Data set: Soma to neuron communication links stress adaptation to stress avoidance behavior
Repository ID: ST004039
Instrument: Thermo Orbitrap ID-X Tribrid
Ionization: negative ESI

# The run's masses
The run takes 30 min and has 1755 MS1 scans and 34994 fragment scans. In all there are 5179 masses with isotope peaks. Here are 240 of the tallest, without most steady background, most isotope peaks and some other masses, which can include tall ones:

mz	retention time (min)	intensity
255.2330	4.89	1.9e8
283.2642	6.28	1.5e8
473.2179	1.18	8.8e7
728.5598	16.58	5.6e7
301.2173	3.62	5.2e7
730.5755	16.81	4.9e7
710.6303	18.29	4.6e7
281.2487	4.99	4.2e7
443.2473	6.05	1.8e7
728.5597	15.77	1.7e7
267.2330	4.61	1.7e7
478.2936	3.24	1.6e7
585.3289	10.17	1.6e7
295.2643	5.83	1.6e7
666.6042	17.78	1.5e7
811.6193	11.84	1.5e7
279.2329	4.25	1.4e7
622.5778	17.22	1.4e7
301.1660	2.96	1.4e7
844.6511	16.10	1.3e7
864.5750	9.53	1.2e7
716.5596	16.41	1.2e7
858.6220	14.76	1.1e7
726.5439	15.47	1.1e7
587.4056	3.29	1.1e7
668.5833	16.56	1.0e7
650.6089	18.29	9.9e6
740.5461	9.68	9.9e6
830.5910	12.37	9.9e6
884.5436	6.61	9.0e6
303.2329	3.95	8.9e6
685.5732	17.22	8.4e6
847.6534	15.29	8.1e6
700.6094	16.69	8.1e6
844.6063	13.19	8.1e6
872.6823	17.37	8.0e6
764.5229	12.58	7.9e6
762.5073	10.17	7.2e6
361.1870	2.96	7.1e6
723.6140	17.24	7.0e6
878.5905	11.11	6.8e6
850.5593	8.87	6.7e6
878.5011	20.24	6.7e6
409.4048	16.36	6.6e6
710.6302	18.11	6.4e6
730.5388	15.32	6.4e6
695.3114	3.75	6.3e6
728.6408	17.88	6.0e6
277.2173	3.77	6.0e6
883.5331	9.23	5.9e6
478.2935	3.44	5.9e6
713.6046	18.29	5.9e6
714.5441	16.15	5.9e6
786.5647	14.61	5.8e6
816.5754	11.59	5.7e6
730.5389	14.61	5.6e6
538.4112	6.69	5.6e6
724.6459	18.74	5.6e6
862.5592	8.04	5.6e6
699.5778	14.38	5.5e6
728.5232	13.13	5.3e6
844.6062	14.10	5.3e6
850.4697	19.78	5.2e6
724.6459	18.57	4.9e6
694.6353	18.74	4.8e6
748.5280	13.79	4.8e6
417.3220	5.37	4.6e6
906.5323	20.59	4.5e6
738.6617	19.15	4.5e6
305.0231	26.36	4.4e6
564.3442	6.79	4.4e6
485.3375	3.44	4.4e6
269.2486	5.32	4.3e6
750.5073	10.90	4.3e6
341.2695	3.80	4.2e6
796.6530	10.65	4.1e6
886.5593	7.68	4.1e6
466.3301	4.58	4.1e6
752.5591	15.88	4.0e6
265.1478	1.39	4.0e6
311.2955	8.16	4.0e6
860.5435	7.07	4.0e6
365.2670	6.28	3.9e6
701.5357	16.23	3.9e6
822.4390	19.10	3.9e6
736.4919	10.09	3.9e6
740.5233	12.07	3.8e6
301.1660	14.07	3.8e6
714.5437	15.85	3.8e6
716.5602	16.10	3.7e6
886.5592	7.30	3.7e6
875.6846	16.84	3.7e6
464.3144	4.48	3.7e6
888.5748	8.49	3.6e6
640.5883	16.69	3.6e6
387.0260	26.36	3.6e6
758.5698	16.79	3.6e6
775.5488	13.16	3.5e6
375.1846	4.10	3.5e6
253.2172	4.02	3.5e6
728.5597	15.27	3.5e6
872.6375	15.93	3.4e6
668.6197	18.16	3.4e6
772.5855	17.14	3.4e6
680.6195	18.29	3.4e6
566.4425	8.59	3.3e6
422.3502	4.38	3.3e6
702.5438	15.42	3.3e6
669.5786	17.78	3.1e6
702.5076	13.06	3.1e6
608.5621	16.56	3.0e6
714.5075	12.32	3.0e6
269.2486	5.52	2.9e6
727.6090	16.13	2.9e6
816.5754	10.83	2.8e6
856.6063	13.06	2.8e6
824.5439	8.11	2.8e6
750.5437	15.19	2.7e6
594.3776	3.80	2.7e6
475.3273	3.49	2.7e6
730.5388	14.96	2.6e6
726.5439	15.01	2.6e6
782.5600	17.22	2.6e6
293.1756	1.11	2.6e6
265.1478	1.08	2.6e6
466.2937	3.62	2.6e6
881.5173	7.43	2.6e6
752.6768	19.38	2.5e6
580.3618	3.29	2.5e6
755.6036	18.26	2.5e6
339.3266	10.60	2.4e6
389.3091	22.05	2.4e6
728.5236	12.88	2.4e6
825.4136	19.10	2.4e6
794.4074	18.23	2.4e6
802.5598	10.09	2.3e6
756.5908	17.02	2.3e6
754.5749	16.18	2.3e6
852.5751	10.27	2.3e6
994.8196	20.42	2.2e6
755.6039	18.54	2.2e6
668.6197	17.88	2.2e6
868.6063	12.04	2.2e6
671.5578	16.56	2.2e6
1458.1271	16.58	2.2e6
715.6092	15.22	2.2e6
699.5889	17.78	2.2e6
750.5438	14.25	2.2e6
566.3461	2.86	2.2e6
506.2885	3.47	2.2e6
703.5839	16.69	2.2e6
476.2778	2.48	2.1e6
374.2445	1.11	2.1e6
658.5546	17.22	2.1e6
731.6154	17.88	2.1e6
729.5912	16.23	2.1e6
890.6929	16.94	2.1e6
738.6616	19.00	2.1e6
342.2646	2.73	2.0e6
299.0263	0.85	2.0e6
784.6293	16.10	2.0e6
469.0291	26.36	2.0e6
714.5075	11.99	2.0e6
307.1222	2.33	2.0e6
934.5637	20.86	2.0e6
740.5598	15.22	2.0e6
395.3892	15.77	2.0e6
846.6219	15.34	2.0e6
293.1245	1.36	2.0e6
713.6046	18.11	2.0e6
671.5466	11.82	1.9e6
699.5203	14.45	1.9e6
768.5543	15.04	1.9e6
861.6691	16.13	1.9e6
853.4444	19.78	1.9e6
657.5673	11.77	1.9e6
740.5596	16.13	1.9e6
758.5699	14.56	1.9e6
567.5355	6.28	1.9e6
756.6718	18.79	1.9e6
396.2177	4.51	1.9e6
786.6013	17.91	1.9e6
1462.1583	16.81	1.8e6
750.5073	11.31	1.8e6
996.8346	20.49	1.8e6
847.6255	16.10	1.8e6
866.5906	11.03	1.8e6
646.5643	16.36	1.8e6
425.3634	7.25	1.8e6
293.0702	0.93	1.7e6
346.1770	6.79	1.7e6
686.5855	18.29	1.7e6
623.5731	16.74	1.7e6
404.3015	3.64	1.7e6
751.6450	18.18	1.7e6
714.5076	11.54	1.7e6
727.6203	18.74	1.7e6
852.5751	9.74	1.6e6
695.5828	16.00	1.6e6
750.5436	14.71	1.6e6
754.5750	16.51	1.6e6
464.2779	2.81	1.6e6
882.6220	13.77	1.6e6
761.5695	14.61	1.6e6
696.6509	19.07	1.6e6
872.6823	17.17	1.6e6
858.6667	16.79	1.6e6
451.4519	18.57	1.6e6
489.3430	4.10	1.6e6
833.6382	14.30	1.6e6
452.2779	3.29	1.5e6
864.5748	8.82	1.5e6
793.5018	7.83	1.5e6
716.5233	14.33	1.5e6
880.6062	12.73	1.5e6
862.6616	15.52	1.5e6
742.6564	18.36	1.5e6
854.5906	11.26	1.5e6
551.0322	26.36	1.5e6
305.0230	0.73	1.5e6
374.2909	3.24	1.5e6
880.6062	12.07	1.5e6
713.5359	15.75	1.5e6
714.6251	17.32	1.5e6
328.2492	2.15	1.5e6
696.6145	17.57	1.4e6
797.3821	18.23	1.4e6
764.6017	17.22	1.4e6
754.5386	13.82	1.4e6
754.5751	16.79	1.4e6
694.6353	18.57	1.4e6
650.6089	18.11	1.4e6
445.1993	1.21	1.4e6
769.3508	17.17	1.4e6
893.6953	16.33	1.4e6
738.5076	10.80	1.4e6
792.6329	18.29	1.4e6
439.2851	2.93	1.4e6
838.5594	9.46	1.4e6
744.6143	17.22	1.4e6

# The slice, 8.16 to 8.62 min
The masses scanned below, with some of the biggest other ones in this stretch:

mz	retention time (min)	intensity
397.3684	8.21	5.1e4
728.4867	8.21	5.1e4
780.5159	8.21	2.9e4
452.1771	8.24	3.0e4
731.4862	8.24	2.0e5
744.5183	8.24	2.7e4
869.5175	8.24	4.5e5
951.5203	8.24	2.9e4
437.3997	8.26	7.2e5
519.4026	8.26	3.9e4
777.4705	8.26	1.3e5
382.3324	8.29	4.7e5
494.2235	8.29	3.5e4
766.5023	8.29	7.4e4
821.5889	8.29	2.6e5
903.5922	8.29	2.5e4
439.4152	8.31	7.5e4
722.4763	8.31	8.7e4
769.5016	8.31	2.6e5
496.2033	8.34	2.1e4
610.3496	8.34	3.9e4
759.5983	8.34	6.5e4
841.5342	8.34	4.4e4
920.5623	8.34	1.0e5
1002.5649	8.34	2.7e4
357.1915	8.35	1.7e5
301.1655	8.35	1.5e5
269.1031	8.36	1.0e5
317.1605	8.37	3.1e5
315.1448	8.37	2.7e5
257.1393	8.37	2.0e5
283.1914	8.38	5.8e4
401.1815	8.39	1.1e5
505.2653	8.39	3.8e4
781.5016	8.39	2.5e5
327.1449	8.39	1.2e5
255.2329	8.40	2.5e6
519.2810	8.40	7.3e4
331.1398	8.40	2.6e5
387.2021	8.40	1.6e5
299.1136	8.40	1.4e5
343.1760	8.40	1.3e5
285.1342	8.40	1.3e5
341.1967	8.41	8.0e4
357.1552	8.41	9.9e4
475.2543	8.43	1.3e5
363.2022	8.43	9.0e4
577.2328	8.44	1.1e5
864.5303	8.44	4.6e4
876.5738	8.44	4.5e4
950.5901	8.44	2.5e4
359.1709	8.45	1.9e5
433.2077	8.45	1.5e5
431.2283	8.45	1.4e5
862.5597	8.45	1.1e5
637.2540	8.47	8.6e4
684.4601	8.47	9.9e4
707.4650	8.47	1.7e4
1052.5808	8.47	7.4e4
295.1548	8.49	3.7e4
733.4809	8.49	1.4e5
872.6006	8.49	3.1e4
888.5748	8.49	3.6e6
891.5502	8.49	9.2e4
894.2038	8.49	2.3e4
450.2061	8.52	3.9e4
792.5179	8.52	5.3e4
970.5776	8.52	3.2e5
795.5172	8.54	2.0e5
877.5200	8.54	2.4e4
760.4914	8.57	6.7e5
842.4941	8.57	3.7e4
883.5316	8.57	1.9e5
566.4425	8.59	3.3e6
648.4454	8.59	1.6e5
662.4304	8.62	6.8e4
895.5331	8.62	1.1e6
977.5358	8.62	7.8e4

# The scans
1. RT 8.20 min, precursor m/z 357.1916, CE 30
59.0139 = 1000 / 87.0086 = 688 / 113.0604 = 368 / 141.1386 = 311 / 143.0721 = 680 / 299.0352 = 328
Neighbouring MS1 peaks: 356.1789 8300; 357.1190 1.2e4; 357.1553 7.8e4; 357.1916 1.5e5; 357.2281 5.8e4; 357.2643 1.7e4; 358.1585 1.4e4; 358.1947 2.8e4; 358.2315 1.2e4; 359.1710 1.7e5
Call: Ion formula C18H29O7-; adduct and structure open. (p = 0.99).
Fragment ions: 59.0139 C2H3O2-; 87.0086 C3H3O3-; 113.0604 C6H9O2-; 143.0721 C7H11O3-

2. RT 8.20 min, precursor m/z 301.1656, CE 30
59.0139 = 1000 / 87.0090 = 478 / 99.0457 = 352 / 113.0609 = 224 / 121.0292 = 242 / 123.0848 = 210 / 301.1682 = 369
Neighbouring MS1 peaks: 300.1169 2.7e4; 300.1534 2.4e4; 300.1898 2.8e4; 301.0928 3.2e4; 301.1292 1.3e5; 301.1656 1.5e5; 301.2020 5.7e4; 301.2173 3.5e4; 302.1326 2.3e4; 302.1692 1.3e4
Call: Ion formula C15H25O6-; adduct and structure open. (p = 0.99).
Fragment ions: 59.0139 C2H3O2-; 87.0090 C3H3O3-; 99.0457 C5H7O2-; 113.0609 C6H9O2-; 121.0292 C7H5O2-; 301.1682 C15H25O6- (precursor)

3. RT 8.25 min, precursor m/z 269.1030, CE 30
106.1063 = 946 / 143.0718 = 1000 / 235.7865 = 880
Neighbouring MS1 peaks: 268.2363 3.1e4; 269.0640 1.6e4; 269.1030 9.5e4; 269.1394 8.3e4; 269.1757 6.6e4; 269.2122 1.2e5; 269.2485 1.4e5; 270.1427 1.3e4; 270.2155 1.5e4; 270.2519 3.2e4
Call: Ion formula probably C13H17O6-. A better scan would help confirm this. The spectrum may be mixed.

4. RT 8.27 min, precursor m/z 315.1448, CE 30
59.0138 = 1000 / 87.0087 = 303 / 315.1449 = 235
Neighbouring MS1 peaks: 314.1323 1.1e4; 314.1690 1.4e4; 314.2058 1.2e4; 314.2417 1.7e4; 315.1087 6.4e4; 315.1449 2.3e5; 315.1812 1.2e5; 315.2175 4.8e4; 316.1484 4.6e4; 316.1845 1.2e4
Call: Ion formula probably C15H23O7-. (p = 0.68) The spectrum may be mixed.
Fragment ions: 59.0138 C2H3O2-; 87.0087 C3H3O3-; 315.1449 C15H23O7- (precursor)

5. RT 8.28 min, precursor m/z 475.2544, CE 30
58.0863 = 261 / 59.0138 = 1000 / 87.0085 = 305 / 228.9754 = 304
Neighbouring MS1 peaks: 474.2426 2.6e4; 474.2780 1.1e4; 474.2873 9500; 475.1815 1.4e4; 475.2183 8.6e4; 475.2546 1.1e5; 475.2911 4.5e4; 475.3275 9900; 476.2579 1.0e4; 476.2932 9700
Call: Ion formula C23H39O10-; adduct and structure open. A better scan would help confirm this. (p = 0.92) The spectrum may be mixed.
Fragment ions: 59.0138 C2H3O2-; 87.0085 C3H3O3-

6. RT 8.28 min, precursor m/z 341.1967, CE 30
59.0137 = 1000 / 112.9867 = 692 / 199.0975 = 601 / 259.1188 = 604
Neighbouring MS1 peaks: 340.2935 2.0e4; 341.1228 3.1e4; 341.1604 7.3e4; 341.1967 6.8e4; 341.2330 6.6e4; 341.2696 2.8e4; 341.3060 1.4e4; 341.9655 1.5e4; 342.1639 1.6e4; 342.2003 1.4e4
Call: Ion formula probably C18H29O6-. (p = 0.85) The spectrum may be mixed.
Fragment ions: 59.0137 C2H3O2-; 199.0975 C10H15O4-; 259.1188 C12H19O6-

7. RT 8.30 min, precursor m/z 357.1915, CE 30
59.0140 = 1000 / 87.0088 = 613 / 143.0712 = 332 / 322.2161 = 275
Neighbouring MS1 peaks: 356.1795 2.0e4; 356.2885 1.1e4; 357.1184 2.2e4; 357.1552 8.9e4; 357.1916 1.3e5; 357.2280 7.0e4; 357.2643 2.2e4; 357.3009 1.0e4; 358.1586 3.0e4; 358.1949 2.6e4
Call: Ion formula C18H29O7-; adduct and structure open. (p = 0.99).
Fragment ions: 59.0140 C2H3O2-; 87.0088 C3H3O3-; 143.0712 C7H11O3-

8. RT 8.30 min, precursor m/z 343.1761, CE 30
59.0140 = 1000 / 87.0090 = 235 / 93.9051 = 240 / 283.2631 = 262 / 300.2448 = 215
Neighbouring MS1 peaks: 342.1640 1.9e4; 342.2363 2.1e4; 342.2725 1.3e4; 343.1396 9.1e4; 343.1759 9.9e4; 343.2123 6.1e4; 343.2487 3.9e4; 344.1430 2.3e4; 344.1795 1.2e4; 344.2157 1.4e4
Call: Ion formula probably C17H27O7-. (p = 0.85) The spectrum may be mixed.
Fragment ions: 59.0140 C2H3O2-; 87.0090 C3H3O3-

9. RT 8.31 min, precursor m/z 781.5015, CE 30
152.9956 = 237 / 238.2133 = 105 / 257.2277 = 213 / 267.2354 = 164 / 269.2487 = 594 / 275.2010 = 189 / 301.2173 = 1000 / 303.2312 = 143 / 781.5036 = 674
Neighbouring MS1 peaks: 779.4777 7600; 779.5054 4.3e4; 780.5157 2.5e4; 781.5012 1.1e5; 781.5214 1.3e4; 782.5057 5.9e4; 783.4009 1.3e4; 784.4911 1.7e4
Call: Lipid: PG 17:0_20:5 (C43H75O10P, [M-H]-).
Fragment ions: 152.9956 C3H6O5P-; 257.2277 C19H29-; 269.2487 C17H33O2-; 275.2010 C18H27O2-; 301.2173 C20H29O2-; 781.5036 C43H74O10P- (precursor)

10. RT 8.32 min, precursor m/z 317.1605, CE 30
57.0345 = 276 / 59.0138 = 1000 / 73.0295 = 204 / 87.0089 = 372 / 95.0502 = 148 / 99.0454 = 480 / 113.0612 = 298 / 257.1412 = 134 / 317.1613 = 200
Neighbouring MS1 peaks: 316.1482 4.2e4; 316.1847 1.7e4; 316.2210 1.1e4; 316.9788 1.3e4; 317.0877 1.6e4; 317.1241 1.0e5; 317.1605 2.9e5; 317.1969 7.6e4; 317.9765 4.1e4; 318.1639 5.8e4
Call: Ion formula C15H25O7-; adduct and structure open. (p = 0.92).
Fragment ions: 57.0345 C3H5O-; 59.0138 C2H3O2-; 73.0295 C3H5O2-; 87.0089 C3H3O3-; 95.0502 C6H7O-; 99.0454 C5H7O2-; 113.0612 C6H9O2-; 317.1613 C15H25O7- (precursor)

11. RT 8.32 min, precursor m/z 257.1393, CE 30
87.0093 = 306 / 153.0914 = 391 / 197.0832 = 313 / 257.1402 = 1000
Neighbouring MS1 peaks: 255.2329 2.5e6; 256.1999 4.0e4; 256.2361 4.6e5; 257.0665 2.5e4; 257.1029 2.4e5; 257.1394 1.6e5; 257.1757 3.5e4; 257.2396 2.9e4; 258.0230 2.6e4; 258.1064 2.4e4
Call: Ion formula probably C13H21O5-. (p = 0.86) The spectrum may be mixed.
Fragment ions: 87.0093 C3H3O3-; 153.0914 C9H13O2-; 257.1402 C13H21O5- (precursor)

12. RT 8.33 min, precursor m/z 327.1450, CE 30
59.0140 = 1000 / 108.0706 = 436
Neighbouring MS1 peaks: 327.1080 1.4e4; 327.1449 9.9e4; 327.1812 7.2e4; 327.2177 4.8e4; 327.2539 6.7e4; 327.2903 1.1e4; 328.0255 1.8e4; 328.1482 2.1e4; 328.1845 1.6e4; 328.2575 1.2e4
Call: Ion formula probably C16H23O7-. A better scan would help confirm this. (p = 0.84) The spectrum may be mixed.
Fragment ions: 59.0140 C2H3O2-

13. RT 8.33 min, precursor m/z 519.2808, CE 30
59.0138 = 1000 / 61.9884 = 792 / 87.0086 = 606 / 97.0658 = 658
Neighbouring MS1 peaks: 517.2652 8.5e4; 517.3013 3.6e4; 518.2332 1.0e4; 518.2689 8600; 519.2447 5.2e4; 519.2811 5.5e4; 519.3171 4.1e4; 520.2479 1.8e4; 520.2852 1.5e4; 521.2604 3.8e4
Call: Ion formula probably C25H43O11-. This ion alone may not settle the call. (p = 0.56) The spectrum may be mixed.
Fragment ions: 59.0138 C2H3O2-; 87.0086 C3H3O3-; 97.0658 C6H9O-

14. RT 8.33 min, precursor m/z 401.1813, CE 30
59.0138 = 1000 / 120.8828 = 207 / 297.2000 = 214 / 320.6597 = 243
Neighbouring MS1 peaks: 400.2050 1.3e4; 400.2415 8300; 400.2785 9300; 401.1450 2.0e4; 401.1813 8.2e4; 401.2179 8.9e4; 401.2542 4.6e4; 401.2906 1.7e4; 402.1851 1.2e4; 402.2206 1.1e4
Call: Ion formula probably C19H29O9-. (p = 0.64) The spectrum may be mixed.
Fragment ions: 59.0138 C2H3O2-

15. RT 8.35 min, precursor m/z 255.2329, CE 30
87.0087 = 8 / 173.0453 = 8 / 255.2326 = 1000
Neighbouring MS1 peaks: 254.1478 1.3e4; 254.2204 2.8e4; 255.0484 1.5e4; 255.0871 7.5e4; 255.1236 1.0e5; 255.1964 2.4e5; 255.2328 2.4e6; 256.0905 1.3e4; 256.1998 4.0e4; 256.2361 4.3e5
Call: Ion formula probably C16H31O2-. A better scan would help confirm this.

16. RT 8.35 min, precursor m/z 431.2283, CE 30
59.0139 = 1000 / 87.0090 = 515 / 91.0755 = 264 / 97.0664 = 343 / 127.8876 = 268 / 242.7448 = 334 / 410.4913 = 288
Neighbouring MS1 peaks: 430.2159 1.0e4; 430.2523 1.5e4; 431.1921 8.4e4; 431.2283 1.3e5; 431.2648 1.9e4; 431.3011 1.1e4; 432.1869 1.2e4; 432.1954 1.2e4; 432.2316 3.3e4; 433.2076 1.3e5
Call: Ion formula probably C21H35O9-. (p = 0.87).
Fragment ions: 59.0139 C2H3O2-; 87.0090 C3H3O3-; 91.0755 C4H11O2-; 97.0664 C6H9O-

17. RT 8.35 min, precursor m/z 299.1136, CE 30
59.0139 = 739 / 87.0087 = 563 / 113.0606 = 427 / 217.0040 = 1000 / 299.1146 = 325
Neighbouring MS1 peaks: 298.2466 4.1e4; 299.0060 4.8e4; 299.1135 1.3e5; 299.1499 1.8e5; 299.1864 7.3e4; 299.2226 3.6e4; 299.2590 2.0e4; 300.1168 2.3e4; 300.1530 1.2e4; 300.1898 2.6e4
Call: Ion formula probably C14H19O7-. A better scan would help confirm this. (p = 0.89) The spectrum may be mixed.
Fragment ions: 59.0139 C2H3O2-; 87.0087 C3H3O3-; 113.0606 C6H9O2-; 299.1146 C14H19O7- (precursor)

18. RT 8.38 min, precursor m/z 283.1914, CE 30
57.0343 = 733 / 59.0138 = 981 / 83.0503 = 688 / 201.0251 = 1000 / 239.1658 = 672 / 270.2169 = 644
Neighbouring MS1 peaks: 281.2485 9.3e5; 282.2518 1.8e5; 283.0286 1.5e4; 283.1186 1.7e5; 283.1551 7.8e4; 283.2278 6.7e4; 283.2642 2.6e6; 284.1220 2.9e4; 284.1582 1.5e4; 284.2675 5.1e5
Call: Ion formula C16H27O4-; adduct and structure open. A better scan would help confirm this. (p = 0.94) The spectrum may be mixed.
Fragment ions: 57.0343 C3H5O-; 59.0138 C2H3O2-; 83.0503 C5H7O-; 239.1658 C14H23O3-

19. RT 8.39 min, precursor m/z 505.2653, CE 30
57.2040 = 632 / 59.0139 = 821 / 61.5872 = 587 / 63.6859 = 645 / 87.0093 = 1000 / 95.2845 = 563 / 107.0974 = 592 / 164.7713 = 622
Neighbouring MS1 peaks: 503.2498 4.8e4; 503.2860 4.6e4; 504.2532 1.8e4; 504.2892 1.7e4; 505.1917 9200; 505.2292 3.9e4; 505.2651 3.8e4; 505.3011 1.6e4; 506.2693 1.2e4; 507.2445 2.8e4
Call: Ion formula probably C24H41O11-. This ion alone may not settle the call. Some main peaks are unassigned, so the spectrum may be mixed. The spectrum may be mixed.

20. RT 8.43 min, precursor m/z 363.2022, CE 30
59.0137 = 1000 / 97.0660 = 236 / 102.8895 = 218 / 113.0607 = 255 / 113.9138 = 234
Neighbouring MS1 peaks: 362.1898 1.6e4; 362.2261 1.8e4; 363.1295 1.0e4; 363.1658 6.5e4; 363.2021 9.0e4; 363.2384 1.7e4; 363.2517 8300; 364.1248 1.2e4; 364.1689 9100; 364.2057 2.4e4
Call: Ion formula C17H31O8-; adduct and structure open. (p = 0.97).
Fragment ions: 59.0137 C2H3O2-; 97.0660 C6H9O-; 113.0607 C6H9O2-

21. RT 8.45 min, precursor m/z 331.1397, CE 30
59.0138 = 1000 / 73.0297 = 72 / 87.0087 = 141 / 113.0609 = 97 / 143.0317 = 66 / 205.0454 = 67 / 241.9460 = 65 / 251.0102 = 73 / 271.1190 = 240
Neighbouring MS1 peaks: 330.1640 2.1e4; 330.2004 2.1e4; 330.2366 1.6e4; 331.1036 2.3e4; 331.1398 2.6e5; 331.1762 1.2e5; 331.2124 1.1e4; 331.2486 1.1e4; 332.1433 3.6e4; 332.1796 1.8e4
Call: Ion formula C15H23O8-; adduct and structure open. (p = 0.99).
Fragment ions: 59.0138 C2H3O2-; 73.0297 C3H5O2-; 87.0087 C3H3O3-; 113.0609 C6H9O2-; 271.1190 C13H19O6-

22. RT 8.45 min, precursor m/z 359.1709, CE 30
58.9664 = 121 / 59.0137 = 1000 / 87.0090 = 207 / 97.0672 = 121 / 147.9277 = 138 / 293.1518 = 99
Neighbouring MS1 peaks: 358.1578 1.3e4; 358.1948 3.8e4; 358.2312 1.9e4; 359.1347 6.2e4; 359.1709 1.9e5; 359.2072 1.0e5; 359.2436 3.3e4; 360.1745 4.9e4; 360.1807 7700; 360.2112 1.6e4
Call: Ion formula C17H27O8-; adduct and structure open. (p = 0.97).
Fragment ions: 59.0137 C2H3O2-; 87.0090 C3H3O3-

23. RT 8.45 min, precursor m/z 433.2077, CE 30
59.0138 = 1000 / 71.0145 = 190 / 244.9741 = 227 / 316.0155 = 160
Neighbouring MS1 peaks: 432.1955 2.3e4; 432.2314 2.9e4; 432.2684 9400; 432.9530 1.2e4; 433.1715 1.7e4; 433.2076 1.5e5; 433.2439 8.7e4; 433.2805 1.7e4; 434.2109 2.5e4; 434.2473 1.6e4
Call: Ion formula C20H33O10-; adduct and structure open. (p = 0.96).
Fragment ions: 59.0138 C2H3O2-; 71.0145 C3H3O2-

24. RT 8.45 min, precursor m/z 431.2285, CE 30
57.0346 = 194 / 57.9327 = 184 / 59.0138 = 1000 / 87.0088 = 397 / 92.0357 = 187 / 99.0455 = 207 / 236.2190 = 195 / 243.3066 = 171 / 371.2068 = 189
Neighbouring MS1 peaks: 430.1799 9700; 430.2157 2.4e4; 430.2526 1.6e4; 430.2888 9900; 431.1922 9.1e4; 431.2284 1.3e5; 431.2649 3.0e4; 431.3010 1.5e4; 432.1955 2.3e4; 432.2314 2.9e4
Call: Ion formula C21H35O9-; adduct and structure open. (p = 0.98).
Fragment ions: 57.0346 C3H5O-; 59.0138 C2H3O2-; 87.0088 C3H3O3-; 99.0455 C5H7O2-; 371.2068 C19H31O7-

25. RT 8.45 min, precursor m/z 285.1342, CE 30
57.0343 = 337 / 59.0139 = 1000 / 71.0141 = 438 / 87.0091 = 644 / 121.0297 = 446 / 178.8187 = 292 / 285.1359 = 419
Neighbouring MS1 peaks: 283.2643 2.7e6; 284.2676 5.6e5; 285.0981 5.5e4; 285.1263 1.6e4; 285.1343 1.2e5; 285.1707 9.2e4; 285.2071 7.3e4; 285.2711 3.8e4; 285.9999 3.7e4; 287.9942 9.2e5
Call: Ion formula C14H21O6-; adduct and structure open. Possibly formed in the source. (p = 0.98).
Fragment ions: 57.0343 C3H5O-; 59.0139 C2H3O2-; 71.0141 C3H3O2-; 87.0091 C3H3O3-; 121.0297 C7H5O2-; 285.1359 C14H21O6- (precursor)

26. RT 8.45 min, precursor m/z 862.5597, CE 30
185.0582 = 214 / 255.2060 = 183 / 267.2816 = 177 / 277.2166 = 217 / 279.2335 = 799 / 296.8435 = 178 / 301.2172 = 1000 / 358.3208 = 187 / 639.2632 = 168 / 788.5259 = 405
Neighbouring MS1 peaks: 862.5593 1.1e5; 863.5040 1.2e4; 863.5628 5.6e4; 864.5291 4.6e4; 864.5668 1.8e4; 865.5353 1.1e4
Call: Level 3: PC 18:2_20:5 | C46H78NO8P | [M+CH3COO]-. Chain lengths come from the fragments; sn-positions and double-bond positions are open.
Fragment ions: 185.0582 C5H14O5P-; 277.2166 C18H29O2-; 279.2335 C18H31O2-; 301.2172 C20H29O2-; 788.5259 C45H75NO8P-

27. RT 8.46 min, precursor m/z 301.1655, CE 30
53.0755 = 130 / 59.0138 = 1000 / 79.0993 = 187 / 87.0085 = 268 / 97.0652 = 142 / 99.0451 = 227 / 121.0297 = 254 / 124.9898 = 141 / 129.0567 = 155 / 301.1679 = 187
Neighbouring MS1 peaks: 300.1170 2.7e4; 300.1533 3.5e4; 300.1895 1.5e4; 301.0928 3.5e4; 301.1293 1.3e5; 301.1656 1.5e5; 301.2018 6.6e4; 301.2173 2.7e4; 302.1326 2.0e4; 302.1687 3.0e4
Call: Ion formula C15H25O6-; adduct and structure open. (p = 0.99).
Fragment ions: 59.0138 C2H3O2-; 87.0085 C3H3O3-; 97.0652 C6H9O-; 99.0451 C5H7O2-; 121.0297 C7H5O2-; 129.0567 C6H9O3-; 301.1679 C15H25O6- (precursor)

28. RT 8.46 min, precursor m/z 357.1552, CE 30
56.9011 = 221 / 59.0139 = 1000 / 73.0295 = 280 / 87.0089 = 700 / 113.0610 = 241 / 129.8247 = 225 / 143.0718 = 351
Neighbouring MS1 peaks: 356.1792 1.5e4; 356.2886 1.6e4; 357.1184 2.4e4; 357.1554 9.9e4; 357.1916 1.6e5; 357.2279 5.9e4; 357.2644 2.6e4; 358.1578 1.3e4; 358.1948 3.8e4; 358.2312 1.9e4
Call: Ion formula C17H25O8-; adduct and structure open. (p = 0.98).
Fragment ions: 59.0139 C2H3O2-; 73.0295 C3H5O2-; 87.0089 C3H3O3-; 113.0610 C6H9O2-; 143.0718 C7H11O3-

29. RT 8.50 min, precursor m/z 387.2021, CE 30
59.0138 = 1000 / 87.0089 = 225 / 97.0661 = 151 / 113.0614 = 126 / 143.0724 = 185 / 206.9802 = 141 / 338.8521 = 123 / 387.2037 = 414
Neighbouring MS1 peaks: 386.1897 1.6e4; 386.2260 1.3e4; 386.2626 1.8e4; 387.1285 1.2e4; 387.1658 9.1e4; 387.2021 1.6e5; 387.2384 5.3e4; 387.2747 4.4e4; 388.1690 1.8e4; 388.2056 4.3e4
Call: Ion formula C19H31O8-; adduct and structure open. (p = 0.99).
Fragment ions: 59.0138 C2H3O2-; 87.0089 C3H3O3-; 97.0661 C6H9O-; 113.0614 C6H9O2-; 387.2037 C19H31O8- (precursor)

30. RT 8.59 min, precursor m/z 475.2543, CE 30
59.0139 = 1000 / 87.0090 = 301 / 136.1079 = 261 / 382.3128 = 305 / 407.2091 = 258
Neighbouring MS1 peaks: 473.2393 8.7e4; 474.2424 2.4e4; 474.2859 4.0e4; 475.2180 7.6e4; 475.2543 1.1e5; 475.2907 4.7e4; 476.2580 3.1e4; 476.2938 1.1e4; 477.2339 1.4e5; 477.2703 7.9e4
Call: Ion formula probably C23H39O10-. (p = 0.64) The spectrum may be mixed.
Fragment ions: 59.0139 C2H3O2-; 87.0090 C3H3O3-

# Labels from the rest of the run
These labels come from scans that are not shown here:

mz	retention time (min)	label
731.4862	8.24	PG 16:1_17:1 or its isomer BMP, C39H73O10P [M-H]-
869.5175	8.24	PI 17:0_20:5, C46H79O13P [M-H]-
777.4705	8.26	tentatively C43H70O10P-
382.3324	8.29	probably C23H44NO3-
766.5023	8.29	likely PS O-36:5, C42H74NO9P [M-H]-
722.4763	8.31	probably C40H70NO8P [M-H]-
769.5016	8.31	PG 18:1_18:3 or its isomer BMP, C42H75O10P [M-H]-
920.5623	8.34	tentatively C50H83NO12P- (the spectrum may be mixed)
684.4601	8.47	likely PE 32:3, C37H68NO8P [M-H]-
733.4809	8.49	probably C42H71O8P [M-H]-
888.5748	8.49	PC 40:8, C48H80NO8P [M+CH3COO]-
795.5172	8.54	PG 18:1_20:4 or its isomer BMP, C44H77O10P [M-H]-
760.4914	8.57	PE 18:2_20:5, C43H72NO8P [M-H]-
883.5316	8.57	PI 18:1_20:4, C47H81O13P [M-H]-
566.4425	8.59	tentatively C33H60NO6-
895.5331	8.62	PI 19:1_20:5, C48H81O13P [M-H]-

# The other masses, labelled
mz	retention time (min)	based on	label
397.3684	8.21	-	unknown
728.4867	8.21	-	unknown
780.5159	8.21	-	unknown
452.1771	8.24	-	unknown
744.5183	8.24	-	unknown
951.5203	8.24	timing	probably [M-H+CH3COONa]- of the molecule that gives 869.5175 (PI 17:0_20:5)
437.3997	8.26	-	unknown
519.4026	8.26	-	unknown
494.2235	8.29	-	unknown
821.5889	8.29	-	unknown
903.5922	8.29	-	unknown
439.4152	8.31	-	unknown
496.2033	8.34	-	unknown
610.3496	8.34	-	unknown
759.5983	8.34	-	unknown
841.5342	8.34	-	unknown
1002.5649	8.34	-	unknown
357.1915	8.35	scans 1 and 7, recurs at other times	C18H29O7- (perhaps background, or a peak's tail)
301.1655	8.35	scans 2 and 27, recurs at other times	C15H25O6- (perhaps background, or a peak's tail)
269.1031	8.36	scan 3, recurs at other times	tentatively C13H17O6- (the spectrum may be mixed) (perhaps background, or a peak's tail)
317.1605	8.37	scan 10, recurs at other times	C15H25O7- (perhaps background, or a peak's tail)
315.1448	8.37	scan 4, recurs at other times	tentatively C15H23O7- (the spectrum may be mixed) (perhaps background, or a peak's tail)
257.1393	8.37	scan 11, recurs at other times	tentatively C13H21O5- (the spectrum may be mixed) (perhaps background, or a peak's tail)
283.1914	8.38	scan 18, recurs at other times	probably C16H27O4- (the spectrum may be mixed) (perhaps background, or a peak's tail)
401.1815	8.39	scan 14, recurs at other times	tentatively C19H29O9- (the spectrum may be mixed) (perhaps background, or a peak's tail)
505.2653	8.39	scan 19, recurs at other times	tentatively C24H41O11- (the spectrum may be mixed) (perhaps background, or a peak's tail)
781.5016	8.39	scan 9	PG 17:0_20:5 or its isomer BMP, C43H75O10P [M-H]-
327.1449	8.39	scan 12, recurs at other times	tentatively C16H23O7- (the spectrum may be mixed) (perhaps background, or a peak's tail)
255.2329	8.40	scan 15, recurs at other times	tentatively C16H31O2- (perhaps background, or a peak's tail)
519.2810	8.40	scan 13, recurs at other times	tentatively C25H43O11- (the spectrum may be mixed) (perhaps background, or a peak's tail)
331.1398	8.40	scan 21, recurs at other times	C15H23O8- (perhaps background, or a peak's tail)
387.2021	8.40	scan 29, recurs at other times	C19H31O8- (perhaps background, or a peak's tail)
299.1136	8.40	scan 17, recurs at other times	tentatively C14H19O7- (the spectrum may be mixed) (perhaps background, or a peak's tail)
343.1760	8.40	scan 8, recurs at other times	tentatively C17H27O7- (the spectrum may be mixed) (perhaps background, or a peak's tail)
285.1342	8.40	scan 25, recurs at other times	C14H21O6- (perhaps background, or a peak's tail)
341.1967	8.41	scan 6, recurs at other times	tentatively C18H29O6- (the spectrum may be mixed) (perhaps background, or a peak's tail)
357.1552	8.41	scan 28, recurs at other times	C17H25O8- (perhaps background, or a peak's tail)
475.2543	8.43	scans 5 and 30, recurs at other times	probably C23H39O10- (the spectrum may be mixed) (perhaps background, or a peak's tail)
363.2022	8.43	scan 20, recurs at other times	C17H31O8- (perhaps background, or a peak's tail)
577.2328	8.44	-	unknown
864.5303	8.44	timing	probably [M+Cl]- of the molecule that gives 888.5748 (PC 40:8)
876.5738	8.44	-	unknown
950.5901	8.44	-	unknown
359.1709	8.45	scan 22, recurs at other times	C17H27O8- (perhaps background, or a peak's tail)
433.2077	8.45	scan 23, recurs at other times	C20H33O10- (perhaps background, or a peak's tail)
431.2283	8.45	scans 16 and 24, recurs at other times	tentatively C21H35O9- (perhaps background, or a peak's tail)
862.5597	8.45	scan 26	PC 18:2_20:5, C46H78NO8P [M+CH3COO]-
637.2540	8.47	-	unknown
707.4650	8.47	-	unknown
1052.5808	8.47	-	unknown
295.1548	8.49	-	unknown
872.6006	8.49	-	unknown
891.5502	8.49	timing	probably [M+NO3]- of the molecule that gives 888.5748 (PC 40:8)
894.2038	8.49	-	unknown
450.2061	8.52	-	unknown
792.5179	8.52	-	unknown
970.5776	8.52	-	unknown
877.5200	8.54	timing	probably [M-H+CH3COONa]- of the molecule that gives 795.5172 (PG 18:1_20:4 or its isomer BMP)
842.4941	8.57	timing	probably [M-H+CH3COONa]- of the molecule that gives 760.4914 (PE 18:2_20:5)
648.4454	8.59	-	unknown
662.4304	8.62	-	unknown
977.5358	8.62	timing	probably [M-H+CH3COONa]- of the molecule that gives 895.5331 (PI 19:1_20:5)

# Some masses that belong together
- At 8.24 min, 2 masses probably come from one molecule, PI 17:0_20:5 (C46H79O13P): 869.5175 [M-H]- and 951.5203 [M-H+CH3COONa]-.
- At 8.49 min, 3 masses probably come from one molecule, PC 40:8 (C48H80NO8P): 888.5748 [M+CH3COO]-, 864.5303 [M+Cl]- and 891.5502 [M+NO3]-.
- At 8.54 min, 2 masses probably come from one molecule, PG 18:1_20:4 or its isomer BMP (C44H77O10P): 795.5172 [M-H]- and 877.5200 [M-H+CH3COONa]-.
- At 8.57 min, 2 masses probably come from one molecule, PE 18:2_20:5 (C43H72NO8P): 760.4914 [M-H]- and 842.4941 [M-H+CH3COONa]-.
- At 8.62 min, 2 masses probably come from one molecule, PI 19:1_20:5 (C48H81O13P): 895.5331 [M-H]- and 977.5358 [M-H+CH3COONa]-.